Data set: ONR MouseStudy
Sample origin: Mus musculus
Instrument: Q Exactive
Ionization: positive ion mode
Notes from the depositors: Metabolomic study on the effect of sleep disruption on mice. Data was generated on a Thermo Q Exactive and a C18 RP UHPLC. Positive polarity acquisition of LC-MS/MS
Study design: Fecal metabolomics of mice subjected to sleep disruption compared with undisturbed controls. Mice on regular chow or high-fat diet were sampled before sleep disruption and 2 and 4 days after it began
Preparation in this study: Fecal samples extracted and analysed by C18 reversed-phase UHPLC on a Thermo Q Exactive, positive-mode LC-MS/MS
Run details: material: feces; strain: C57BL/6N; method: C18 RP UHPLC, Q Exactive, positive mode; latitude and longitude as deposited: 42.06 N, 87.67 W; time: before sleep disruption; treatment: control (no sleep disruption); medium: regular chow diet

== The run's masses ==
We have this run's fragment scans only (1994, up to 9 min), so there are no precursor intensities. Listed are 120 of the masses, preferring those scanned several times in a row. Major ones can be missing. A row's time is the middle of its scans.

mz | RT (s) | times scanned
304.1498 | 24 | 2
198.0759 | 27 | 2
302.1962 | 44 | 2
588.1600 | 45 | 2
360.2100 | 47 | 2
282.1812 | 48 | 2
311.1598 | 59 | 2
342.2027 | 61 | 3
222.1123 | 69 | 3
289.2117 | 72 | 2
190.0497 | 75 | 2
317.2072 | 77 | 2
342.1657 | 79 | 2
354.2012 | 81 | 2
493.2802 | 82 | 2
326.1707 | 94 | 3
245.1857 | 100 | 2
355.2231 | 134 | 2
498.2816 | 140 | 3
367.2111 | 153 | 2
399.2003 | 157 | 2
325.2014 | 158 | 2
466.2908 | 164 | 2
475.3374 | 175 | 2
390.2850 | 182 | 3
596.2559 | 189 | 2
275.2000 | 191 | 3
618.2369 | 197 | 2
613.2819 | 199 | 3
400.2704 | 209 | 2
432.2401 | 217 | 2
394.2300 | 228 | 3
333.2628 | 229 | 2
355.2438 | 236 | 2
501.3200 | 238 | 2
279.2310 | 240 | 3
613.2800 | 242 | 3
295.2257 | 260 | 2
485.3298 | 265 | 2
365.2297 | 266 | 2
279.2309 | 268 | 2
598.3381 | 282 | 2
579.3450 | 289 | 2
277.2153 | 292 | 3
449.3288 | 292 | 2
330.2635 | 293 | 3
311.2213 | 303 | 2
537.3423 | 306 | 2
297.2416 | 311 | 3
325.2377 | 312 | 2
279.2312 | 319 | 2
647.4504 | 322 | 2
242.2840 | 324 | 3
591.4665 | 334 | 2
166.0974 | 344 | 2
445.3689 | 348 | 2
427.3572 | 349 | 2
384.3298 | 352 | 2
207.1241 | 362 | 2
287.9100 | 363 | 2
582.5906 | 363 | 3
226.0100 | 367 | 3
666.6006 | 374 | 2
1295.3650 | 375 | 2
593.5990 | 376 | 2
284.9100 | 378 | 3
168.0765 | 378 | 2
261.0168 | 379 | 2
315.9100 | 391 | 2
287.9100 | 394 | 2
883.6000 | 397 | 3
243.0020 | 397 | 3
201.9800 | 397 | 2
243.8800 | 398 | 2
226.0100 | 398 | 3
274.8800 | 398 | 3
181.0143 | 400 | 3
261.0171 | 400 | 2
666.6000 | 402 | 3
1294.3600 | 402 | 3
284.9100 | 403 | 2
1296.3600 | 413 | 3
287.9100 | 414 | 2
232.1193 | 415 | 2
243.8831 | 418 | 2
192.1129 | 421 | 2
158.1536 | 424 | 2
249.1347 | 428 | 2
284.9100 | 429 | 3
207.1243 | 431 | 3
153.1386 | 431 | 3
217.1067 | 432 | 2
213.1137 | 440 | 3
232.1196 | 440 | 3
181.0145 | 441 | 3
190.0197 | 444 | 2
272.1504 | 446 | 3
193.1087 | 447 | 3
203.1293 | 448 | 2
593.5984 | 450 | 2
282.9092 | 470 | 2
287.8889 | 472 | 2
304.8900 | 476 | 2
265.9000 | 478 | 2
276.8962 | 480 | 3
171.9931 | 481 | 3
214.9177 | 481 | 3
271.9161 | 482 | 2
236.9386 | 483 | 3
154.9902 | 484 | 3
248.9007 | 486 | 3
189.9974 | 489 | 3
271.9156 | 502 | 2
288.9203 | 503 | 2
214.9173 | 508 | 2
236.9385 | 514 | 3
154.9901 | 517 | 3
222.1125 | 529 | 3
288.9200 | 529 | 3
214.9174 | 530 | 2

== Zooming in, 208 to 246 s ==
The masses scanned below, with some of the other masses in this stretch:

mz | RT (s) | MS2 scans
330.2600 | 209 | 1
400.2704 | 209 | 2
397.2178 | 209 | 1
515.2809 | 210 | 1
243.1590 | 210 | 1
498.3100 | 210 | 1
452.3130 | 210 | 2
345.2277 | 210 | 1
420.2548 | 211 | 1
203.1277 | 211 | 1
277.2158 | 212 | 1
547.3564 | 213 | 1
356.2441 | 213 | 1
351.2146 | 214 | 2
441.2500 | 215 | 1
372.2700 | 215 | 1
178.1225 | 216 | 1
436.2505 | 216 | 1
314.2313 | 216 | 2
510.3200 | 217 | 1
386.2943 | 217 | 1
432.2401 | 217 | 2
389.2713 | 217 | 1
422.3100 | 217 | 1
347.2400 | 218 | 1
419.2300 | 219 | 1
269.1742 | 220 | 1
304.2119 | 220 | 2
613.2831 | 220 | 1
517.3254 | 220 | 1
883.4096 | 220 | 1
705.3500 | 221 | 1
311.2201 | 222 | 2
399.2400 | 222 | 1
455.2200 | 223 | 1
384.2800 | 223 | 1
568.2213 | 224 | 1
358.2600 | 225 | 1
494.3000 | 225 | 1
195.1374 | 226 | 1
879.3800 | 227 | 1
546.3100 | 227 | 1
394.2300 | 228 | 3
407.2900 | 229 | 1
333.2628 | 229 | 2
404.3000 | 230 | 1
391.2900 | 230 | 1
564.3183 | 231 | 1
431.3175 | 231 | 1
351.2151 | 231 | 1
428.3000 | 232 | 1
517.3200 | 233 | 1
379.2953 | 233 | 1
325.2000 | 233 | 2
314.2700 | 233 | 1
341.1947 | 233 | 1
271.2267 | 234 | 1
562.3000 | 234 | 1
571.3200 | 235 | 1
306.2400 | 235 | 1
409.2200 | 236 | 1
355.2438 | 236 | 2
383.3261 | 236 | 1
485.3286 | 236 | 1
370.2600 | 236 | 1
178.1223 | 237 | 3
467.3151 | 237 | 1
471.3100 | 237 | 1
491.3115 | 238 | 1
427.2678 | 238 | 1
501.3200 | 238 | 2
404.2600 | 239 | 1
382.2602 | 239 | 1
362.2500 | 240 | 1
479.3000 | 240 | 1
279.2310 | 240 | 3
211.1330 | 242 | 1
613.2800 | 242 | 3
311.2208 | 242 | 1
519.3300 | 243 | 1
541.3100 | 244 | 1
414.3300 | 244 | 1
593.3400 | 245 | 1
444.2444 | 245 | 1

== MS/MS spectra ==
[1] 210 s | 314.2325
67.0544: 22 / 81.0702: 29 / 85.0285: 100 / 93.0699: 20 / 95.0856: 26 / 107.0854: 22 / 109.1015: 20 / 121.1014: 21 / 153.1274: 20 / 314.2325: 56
acylcarnitine; CAR 10:1; C17H31NO4; [M+H]+.
Fragment ions:
- 67.0544: C5H7+
- 81.0702: C6H9+
- 85.0285: C4H5O2+
- 93.0699: C7H9+
- 95.0856: C7H11+
- 107.0854: C8H11+
- 109.1015: C8H13+
- 153.1274: C10H17O+
- 314.2325: precursor

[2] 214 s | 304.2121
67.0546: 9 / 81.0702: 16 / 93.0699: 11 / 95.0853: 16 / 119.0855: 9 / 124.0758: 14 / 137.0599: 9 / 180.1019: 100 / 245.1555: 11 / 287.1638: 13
Candidate ion formulas, none certain: C15H30NO5+, score 0.14. Low-mass fragments fit 95.0853 C7H11+, 93.0699 C7H9+, 81.0702 C6H9+, 67.0546 C5H7+.

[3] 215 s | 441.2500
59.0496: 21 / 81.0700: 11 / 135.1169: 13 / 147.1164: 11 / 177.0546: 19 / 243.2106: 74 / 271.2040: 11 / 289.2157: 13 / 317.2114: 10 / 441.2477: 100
Candidate ion formulas, none certain: C24H33N4O4+, score 0.20. Low-mass fragments fit 147.1164 C11H15+, 135.1169 C10H15+, 81.0700 C6H9+, 59.0496 C3H7O+.

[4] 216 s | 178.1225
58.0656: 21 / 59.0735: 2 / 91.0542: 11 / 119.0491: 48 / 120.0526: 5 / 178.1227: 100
The ion is C11H16NO+.
Fragment ions:
- 58.0656: C3H8N+
- 91.0542: C7H7+ (C4H9NO lost)
- 119.0491: C8H7O+ (C3H9N lost)
- 178.1227: precursor
Ranked candidates for C11H16NO [M]+:
- (3-formylphenyl)methyl-trimethylazanium, C[N+](C)(C)Cc1cccc(C=O)c1 34%
- (2-formylphenyl)methyl-trimethylazanium, C[N+](C)(C)Cc1ccccc1C=O 27%
- trimethyl(phenacyl)azanium, C[N+](C)(C)CC(=O)c1ccccc1 16%
- (4-formylphenyl)methyl-trimethylazanium, C[N+](C)(C)Cc1ccc(C=O)cc1 4%
- other 19%

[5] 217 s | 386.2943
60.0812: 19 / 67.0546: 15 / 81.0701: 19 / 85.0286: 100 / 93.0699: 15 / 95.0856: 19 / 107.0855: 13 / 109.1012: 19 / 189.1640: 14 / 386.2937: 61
Low-mass fragments fit 109.1012 C8H13+, 107.0855 C8H11+, 95.0856 C7H11+, 93.0699 C7H9+, 85.0286 C4H5O2+, 81.0701 C6H9+, 67.0546 C5H7+, 60.0812 C3H10N+.

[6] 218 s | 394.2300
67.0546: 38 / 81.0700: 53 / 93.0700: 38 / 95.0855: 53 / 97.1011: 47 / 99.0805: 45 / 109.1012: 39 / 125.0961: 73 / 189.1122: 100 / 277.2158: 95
Tentative composition C20H32N3O5+. This scan alone may not settle the call.
Fragment ions:
- 67.0546: C5H7+
- 81.0700: C6H9+
- 93.0700: C7H9+
- 95.0855: C7H11+
- 97.1011: C7H13+
- 99.0805: C6H11O+
- 109.1012: C8H13+
- 125.0961: C8H13O+
- 189.1122: C9H17O4+
- 277.2158: C18H29O2+

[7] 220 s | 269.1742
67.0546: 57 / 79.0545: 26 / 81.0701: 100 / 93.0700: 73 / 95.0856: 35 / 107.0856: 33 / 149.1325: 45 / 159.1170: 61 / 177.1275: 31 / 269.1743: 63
The ion is C15H25O4+.
Fragment ions:
- 67.0546: C5H7+
- 79.0545: C6H7+
- 81.0701: C6H9+
- 93.0700: C7H9+
- 95.0856: C7H11+
- 107.0856: C8H11+
- 149.1325: C11H17+
- 159.1170: C12H15+
- 177.1275: C12H17O+ (C3H8O3 lost)
- 269.1743: precursor

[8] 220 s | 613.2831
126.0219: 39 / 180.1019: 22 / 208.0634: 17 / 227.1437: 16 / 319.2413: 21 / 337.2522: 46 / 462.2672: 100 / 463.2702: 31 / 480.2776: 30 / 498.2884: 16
Tentatively 3-Sulfocholyltaurine, CC(CCC(=O)NCCS(=O)(=O)O)C1CCC2C3C(O)CC4CC(OS(=O)(=O)O)CCC4(C)C3CC(O)C12C or a related isomer (C26H45NO10S2, [M+NH4]+). Likely class: Steroids and steroid derivatives.
Fragment ions:
- 126.0219: C2H8NO3S+
- 180.1019: C10H14NO2+
- 208.0634: C7H14NO4S+
- 227.1437: C16H19O+
- 498.2884: C23H48NO6S2+
Ranked candidates for C26H45NO10S2 [M+NH4]+:
- 3-Sulfocholyltaurine, CC(CCC(=O)NCCS(=O)(=O)O)C1CCC2C3C(O)CC4CC(OS(=O)(=O)O)CCC4(C)C3CC(O)C12C 28%
- CC(CCC(=O)NCCS(=O)(=O)O)C1CCC2C3C(OS(=O)(=O)O)CC4CC(O)CCC4(C)C3CC(O)C12C 14%
- CC(CCC(=O)NCCS(=O)(=O)O)C1CCC2C3C(O)CC4CC(O)CCC4(C)C3CC(OS(=O)(=O)O)C12C (in silico) 3%
- other 55%

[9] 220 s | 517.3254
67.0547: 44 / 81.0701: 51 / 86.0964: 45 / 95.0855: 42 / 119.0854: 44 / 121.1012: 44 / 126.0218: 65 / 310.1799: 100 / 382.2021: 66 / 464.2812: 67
Candidate ion formulas, none certain: C29H45N2O6+, score 0.24. Low-mass fragments fit 119.0854 C9H11+, 95.0855 C7H11+, 86.0964 C5H12N+, 81.0701 C6H9+, 67.0547 C5H7+.

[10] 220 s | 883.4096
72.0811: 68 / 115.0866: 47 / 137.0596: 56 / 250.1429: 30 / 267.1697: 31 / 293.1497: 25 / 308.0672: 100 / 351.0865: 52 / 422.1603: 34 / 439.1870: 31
Low-mass fragments fit 115.0866 C5H11N2O+, 72.0811 C4H10N+.

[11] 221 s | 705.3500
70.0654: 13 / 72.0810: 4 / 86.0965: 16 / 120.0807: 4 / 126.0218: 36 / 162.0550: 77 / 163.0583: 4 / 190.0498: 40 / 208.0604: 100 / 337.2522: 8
Low-mass fragments fit 86.0965 C5H12N+, 70.0654 C4H8N+.

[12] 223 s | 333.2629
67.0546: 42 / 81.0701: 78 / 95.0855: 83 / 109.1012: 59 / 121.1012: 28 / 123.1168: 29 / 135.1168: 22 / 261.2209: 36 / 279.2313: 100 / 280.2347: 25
Level 3: related to the [M+H]+ ion of 13,14-dihydro Prostaglandin F1-alpha, CCCCCC(O)CCC1C(O)CC(O)C1CCCCCCC(=O)O, with -C2H2 (-26.0157 Da). Likely C18H36O5, observed as [M+H]+. Reads as C2H2 fewer. The scaffold is a hypothesis.
Fragment ions:
- 67.0546: C5H7+
- 81.0701: C6H9+
- 95.0855: C7H11+
- 109.1012: C8H13+
- 123.1168: C9H15+
- 135.1168: C10H15+
- 261.2209: C18H29O+
- 279.2313: C18H31O2+ (3 H2O lost)

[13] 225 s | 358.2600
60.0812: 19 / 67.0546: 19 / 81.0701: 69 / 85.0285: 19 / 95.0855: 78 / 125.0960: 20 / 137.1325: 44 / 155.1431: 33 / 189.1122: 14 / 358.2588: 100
Ion C19H36NO5+, likely [M+H]+ of C19H35NO5; structure open.
Fragment ions:
- 60.0812: C3H10N+
- 67.0546: C5H7+
- 81.0701: C6H9+
- 85.0285: C4H5O2+
- 95.0855: C7H11+
- 125.0960: C8H13O+
- 137.1325: C10H17+
- 155.1431: C10H19O+
- 189.1122: C9H17O4+
- 358.2588: precursor
Ranked candidates for C19H35NO5 [M+H]+:
- CCCCCCC=CCC(O)CC(=O)OC(CCC(=O)[O-])[N+](C)(C)C (in silico) 8%
- other 92%

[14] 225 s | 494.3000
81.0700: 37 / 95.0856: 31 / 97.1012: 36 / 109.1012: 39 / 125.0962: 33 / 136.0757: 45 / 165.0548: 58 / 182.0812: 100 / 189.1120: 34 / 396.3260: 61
Losses from the precursor: H3PO4 to 396.3260. Low-mass fragments fit 109.1012 C8H13+, 97.1012 C7H13+, 95.0856 C7H11+, 81.0700 C6H9+.

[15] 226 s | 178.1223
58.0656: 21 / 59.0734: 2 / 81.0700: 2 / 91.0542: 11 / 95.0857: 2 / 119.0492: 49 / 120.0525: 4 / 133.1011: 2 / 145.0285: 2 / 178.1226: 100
The ion is C11H16NO+.
Fragment ions:
- 58.0656: C3H8N+
- 91.0542: C7H7+ (C4H9NO lost)
- 119.0492: C8H7O+ (C3H9N lost)
- 178.1226: precursor
Ranked candidates for C11H16NO [M]+:
- (3-formylphenyl)methyl-trimethylazanium, C[N+](C)(C)Cc1cccc(C=O)c1 34%
- (2-formylphenyl)methyl-trimethylazanium, C[N+](C)(C)Cc1ccccc1C=O 27%
- trimethyl(phenacyl)azanium, C[N+](C)(C)CC(=O)c1ccccc1 16%
- (4-formylphenyl)methyl-trimethylazanium, C[N+](C)(C)Cc1ccc(C=O)cc1 4%
- other 19%

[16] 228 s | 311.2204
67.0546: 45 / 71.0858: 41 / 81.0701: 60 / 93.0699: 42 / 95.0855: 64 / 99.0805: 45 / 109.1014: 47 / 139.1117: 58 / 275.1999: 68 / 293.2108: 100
The ion is C18H31O4+.
Fragment ions:
- 67.0546: C5H7+
- 71.0858: C5H11+
- 81.0701: C6H9+
- 93.0699: C7H9+
- 95.0855: C7H11+
- 99.0805: C6H11O+
- 109.1014: C8H13+
- 139.1117: C9H15O+
- 275.1999: C18H27O2+ (2 H2O lost)
- 293.2108: C18H29O3+ (H2O lost)

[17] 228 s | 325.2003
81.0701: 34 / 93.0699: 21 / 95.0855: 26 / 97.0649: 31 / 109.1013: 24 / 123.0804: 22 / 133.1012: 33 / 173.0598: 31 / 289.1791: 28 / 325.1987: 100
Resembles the [M+H-2H2O]+ spectrum of FA 18:2;O3 (m/z 293.2111); the precursor differs by +O2. That gives C18H29O5+. The scaffold is a hypothesis.
Fragment ions:
- 81.0701: C6H9+
- 93.0699: C7H9+
- 95.0855: C7H11+
- 97.0649: C6H9O+
- 109.1013: C8H13+
- 123.0804: C8H11O+
- 289.1791: C18H25O3+ (2 H2O lost)
- 325.1987: precursor

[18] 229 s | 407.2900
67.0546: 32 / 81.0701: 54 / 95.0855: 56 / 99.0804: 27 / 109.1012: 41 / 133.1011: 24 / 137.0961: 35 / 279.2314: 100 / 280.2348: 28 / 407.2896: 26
Low-mass fragments fit 109.1012 C8H13+, 95.0855 C7H11+, 81.0701 C6H9+, 67.0546 C5H7+.

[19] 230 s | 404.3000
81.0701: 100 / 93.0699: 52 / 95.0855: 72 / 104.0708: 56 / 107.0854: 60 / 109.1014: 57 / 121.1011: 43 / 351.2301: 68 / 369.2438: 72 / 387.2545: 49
The ion is C21H42NO6+. This ion alone may not settle the call.
Fragment ions:
- 81.0701: C6H9+
- 93.0699: C7H9+
- 95.0855: C7H11+
- 104.0708: C4H10NO2+
- 107.0854: C8H11+
- 109.1014: C8H13+

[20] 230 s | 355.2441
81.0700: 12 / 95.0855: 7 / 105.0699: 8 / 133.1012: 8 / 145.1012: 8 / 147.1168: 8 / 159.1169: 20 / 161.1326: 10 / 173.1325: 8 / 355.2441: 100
Low-mass fragments fit 173.1325 C13H17+, 161.1326 C12H17+, 159.1169 C12H15+, 147.1168 C11H15+, 145.1012 C11H13+, 105.0699 C8H9+, 95.0855 C7H11+, 81.0700 C6H9+.

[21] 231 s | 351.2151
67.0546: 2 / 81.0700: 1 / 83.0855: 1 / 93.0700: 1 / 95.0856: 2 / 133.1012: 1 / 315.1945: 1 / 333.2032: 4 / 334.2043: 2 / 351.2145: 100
Losses from the precursor: H2O to 333.2032, 2 H2O to 315.1945. Low-mass fragments fit 95.0856 C7H11+, 93.0700 C7H9+, 83.0855 C6H11+, 81.0700 C6H9+, 67.0546 C5H7+.

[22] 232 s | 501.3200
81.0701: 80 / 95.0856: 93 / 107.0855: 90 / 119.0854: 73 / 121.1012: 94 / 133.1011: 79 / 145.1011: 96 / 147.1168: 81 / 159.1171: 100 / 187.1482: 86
The ion is C30H45O6+.
Fragment ions:
- 81.0701: C6H9+
- 95.0856: C7H11+
- 107.0855: C8H11+
- 119.0854: C9H11+
- 145.1011: C11H13+
- 147.1168: C11H15+
- 159.1171: C12H15+
- 187.1482: C14H19+

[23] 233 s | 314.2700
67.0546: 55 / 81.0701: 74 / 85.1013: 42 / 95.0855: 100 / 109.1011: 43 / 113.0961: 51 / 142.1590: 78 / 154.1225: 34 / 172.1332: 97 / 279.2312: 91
The ion is C18H36NO3+.
Fragment ions:
- 67.0546: C5H7+
- 81.0701: C6H9+
- 85.1013: C6H13+
- 95.0855: C7H11+
- 109.1011: C8H13+
- 113.0961: C7H13O+
- 142.1590: C9H20N+
- 154.1225: C9H16NO+
- 172.1332: C9H18NO2+
- 279.2312: C18H31O2+ (H2O + NH3 lost)

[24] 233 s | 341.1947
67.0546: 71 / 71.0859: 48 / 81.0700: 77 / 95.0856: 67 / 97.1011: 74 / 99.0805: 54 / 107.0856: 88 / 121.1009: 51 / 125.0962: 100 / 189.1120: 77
The ion is C18H29O6+.
Fragment ions:
- 67.0546: C5H7+
- 71.0859: C5H11+
- 81.0700: C6H9+
- 95.0856: C7H11+
- 97.1011: C7H13+
- 99.0805: C6H11O+
- 107.0856: C8H11+
- 125.0962: C8H13O+
- 189.1120: C9H17O4+

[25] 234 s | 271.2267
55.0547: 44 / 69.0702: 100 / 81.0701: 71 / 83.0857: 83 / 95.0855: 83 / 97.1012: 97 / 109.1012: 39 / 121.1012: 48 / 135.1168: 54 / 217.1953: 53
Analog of FA 16:1; mass difference +15.9949, +O. Ion C16H31O3+, neutral C16H30O3. Likely change: an extra oxygen (hydroxylated or oxidized form). Treat the relationship as a lead only.
Fragment ions:
- 55.0547: C4H7+
- 69.0702: C5H9+
- 81.0701: C6H9+
- 83.0857: C6H11+
- 95.0855: C7H11+
- 97.1012: C7H13+
- 109.1012: C8H13+
- 135.1168: C10H15+

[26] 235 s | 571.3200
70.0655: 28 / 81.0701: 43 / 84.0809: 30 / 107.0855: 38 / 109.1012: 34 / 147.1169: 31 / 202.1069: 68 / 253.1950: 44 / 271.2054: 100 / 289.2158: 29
Low-mass fragments fit 147.1169 C11H15+, 109.1012 C8H13+, 107.0855 C8H11+, 84.0809 C5H10N+, 81.0701 C6H9+, 70.0655 C4H8N+.

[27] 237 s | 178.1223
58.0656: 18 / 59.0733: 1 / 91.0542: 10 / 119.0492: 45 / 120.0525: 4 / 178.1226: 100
The ion is C11H16NO+.
Fragment ions:
- 58.0656: C3H8N+
- 91.0542: C7H7+ (C4H9NO lost)
- 119.0492: C8H7O+ (C3H9N lost)
- 178.1226: precursor
Ranked candidates for C11H16NO [M]+:
- (3-formylphenyl)methyl-trimethylazanium, C[N+](C)(C)Cc1cccc(C=O)c1 34%
- (2-formylphenyl)methyl-trimethylazanium, C[N+](C)(C)Cc1ccccc1C=O 27%
- trimethyl(phenacyl)azanium, C[N+](C)(C)CC(=O)c1ccccc1 16%
- (4-formylphenyl)methyl-trimethylazanium, C[N+](C)(C)Cc1ccc(C=O)cc1 4%
- other 19%

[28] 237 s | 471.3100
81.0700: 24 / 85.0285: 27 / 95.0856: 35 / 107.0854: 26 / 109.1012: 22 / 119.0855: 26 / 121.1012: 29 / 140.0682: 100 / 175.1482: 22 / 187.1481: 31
The ion is C29H43O5+.
Fragment ions:
- 81.0700: C6H9+
- 85.0285: C4H5O2+
- 95.0856: C7H11+
- 107.0854: C8H11+
- 109.1012: C8H13+
- 119.0855: C9H11+
- 175.1482: C13H19+
- 187.1481: C14H19+

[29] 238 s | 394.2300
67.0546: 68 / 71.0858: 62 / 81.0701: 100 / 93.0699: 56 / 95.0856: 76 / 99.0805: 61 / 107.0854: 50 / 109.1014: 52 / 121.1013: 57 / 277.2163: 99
Low-mass fragments fit 109.1014 C8H13+, 107.0854 C8H11+, 95.0856 C7H11+, 93.0699 C7H9+, 81.0701 C6H9+, 71.0858 C5H11+, 67.0546 C5H7+.

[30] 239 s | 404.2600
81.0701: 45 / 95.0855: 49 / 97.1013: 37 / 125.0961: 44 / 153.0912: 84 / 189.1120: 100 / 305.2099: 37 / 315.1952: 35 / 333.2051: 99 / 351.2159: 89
Low-mass fragments fit 97.1013 C7H13+, 95.0855 C7H11+, 81.0701 C6H9+.

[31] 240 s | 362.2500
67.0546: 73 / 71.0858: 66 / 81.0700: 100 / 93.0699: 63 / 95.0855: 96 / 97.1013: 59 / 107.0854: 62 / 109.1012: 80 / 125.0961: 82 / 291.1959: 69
Low-mass fragments fit 109.1012 C8H13+, 107.0854 C8H11+, 97.1013 C7H13+, 95.0855 C7H11+, 93.0699 C7H9+, 81.0700 C6H9+, 71.0858 C5H11+, 67.0546 C5H7+.

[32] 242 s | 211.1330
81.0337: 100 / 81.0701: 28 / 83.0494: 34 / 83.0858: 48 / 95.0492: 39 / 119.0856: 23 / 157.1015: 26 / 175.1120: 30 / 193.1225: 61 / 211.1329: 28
The ion is C12H19O3+.
Fragment ions:
- 81.0337: C5H5O+
- 81.0701: C6H9+
- 83.0494: C5H7O+
- 83.0858: C6H11+
- 95.0492: C6H7O+
- 119.0856: C9H11+ (C3H8O3 lost)
- 157.1015: C12H13+ (3 H2O lost)
- 175.1120: C12H15O+ (2 H2O lost)
- 193.1225: C12H17O2+ (H2O lost)
- 211.1329: precursor

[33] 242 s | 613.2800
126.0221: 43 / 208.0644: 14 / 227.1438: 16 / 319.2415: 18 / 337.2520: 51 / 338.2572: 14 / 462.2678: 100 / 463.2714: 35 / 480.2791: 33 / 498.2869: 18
Tentatively 3-Sulfocholyltaurine, CC(CCC(=O)NCCS(=O)(=O)O)C1CCC2C3C(O)CC4CC(OS(=O)(=O)O)CCC4(C)C3CC(O)C12C or a related isomer (C26H45NO10S2, [M+NH4]+). Likely class: Steroids and steroid derivatives.
Fragment ions:
- 126.0221: C2H8NO3S+
- 208.0644: C7H14NO4S+
- 227.1438: C16H19O+
Ranked candidates for C26H45NO10S2 [M+NH4]+:
- 3-Sulfocholyltaurine, CC(CCC(=O)NCCS(=O)(=O)O)C1CCC2C3C(O)CC4CC(OS(=O)(=O)O)CCC4(C)C3CC(O)C12C 28%
- CC(CCC(=O)NCCS(=O)(=O)O)C1CCC2C3C(OS(=O)(=O)O)CC4CC(O)CCC4(C)C3CC(O)C12C 14%
- CC(CCC(=O)NCCS(=O)(=O)O)C1CCC2C3C(O)CC4CC(O)CCC4(C)C3CC(OS(=O)(=O)O)C12C (in silico) 3%
- other 55%

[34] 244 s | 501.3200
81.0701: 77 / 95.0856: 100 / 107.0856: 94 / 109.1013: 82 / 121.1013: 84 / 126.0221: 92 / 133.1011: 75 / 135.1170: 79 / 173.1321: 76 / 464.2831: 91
Ion C30H45O6+, likely [M+H]+ of C30H44O6; structure open. This scan alone may not settle the call.
Fragment ions:
- 81.0701: C6H9+
- 95.0856: C7H11+
- 107.0856: C8H11+
- 109.1013: C8H13+
- 135.1170: C10H15+
- 173.1321: C13H17+

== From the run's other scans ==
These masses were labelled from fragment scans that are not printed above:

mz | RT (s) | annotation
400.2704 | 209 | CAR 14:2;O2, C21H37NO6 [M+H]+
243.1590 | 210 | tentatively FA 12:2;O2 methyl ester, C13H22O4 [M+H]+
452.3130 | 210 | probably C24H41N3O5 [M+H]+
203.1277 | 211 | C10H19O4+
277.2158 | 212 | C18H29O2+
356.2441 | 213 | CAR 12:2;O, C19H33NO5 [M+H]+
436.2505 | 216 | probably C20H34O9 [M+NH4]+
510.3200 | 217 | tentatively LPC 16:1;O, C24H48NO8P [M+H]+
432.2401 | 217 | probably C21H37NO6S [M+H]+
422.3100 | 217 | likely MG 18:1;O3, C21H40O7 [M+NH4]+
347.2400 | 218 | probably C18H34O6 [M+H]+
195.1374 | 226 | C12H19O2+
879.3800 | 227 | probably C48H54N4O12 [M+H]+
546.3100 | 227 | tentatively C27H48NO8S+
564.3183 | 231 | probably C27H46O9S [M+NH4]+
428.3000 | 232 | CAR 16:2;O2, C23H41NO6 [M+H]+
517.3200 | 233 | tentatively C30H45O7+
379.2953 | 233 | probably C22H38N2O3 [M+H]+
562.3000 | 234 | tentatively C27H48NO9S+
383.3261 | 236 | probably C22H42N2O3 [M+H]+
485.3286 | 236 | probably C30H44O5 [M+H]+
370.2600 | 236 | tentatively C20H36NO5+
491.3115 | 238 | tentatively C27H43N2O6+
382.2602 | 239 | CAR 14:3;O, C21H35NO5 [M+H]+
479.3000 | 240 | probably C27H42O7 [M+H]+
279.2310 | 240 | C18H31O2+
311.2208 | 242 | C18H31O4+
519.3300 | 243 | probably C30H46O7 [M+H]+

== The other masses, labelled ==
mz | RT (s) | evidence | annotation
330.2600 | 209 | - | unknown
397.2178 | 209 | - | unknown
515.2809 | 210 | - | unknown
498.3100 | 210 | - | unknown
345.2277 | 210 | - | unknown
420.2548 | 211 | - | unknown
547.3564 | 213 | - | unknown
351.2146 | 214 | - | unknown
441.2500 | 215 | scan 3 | unknown
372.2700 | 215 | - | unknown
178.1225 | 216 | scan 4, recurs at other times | C11H16NO+ (perhaps background, or a peak's tail)
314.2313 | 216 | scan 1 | CAR 10:1, C17H31NO4 [M+H]+
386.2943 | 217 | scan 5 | unknown
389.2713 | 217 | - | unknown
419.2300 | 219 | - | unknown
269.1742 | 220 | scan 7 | C15H25O4+
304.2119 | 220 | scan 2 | unknown
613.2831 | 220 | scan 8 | tentatively 3-Sulfocholyltaurine or an isomer, C26H45NO10S2 [M+NH4]+
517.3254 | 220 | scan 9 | unknown
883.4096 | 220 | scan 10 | unknown
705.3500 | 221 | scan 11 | unknown
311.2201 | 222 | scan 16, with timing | probably [M+H-2H2O]+ of the molecule that gives 347.2400 (C18H34O6)
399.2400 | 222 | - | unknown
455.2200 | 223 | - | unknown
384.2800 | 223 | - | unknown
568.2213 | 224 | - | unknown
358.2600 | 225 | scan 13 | probably C19H35NO5 [M+H]+
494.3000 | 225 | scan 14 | unknown
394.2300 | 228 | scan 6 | tentatively C20H32N3O5+
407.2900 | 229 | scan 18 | unknown
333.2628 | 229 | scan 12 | probably C18H36O5 [M+H]+
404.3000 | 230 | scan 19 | probably C21H42NO6+
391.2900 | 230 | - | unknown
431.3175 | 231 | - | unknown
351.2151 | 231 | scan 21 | unknown
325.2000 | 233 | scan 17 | C18H29O5+
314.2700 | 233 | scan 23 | C18H36NO3+
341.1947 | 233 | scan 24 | C18H29O6+
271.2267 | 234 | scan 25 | C16H31O3+
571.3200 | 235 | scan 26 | unknown
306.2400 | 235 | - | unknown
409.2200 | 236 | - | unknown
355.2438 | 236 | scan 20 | unknown
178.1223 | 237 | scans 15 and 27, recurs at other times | C11H16NO+ (perhaps background, or a peak's tail)
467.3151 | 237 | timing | probably [M+H-H2O]+ of the molecule that gives 485.3286 (C30H44O5)
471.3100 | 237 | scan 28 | C29H43O5+
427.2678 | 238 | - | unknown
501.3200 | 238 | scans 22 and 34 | probably C30H44O6 [M+H]+
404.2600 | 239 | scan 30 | unknown
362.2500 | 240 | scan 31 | unknown
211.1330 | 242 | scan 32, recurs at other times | C12H19O3+ (perhaps background, or a peak's tail)
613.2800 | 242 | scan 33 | tentatively 3-Sulfocholyltaurine or an isomer, C26H45NO10S2 [M+NH4]+
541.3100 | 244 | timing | probably [M+Na]+ of the molecule that gives 519.3300 (C30H46O7)
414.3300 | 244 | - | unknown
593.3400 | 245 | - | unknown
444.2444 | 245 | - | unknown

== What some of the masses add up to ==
- At 218 s, 2 masses probably come from one molecule, C18H34O6: 347.2400 [M+H]+ and 311.2201 [M+H-2H2O]+.
- At 236 s, 2 masses probably come from one molecule, C30H44O5: 485.3286 [M+H]+ and 467.3151 [M+H-H2O]+.
- At 243 s, 2 masses probably come from one molecule, C30H46O7: 519.3300 [M+H]+ and 541.3100 [M+Na]+.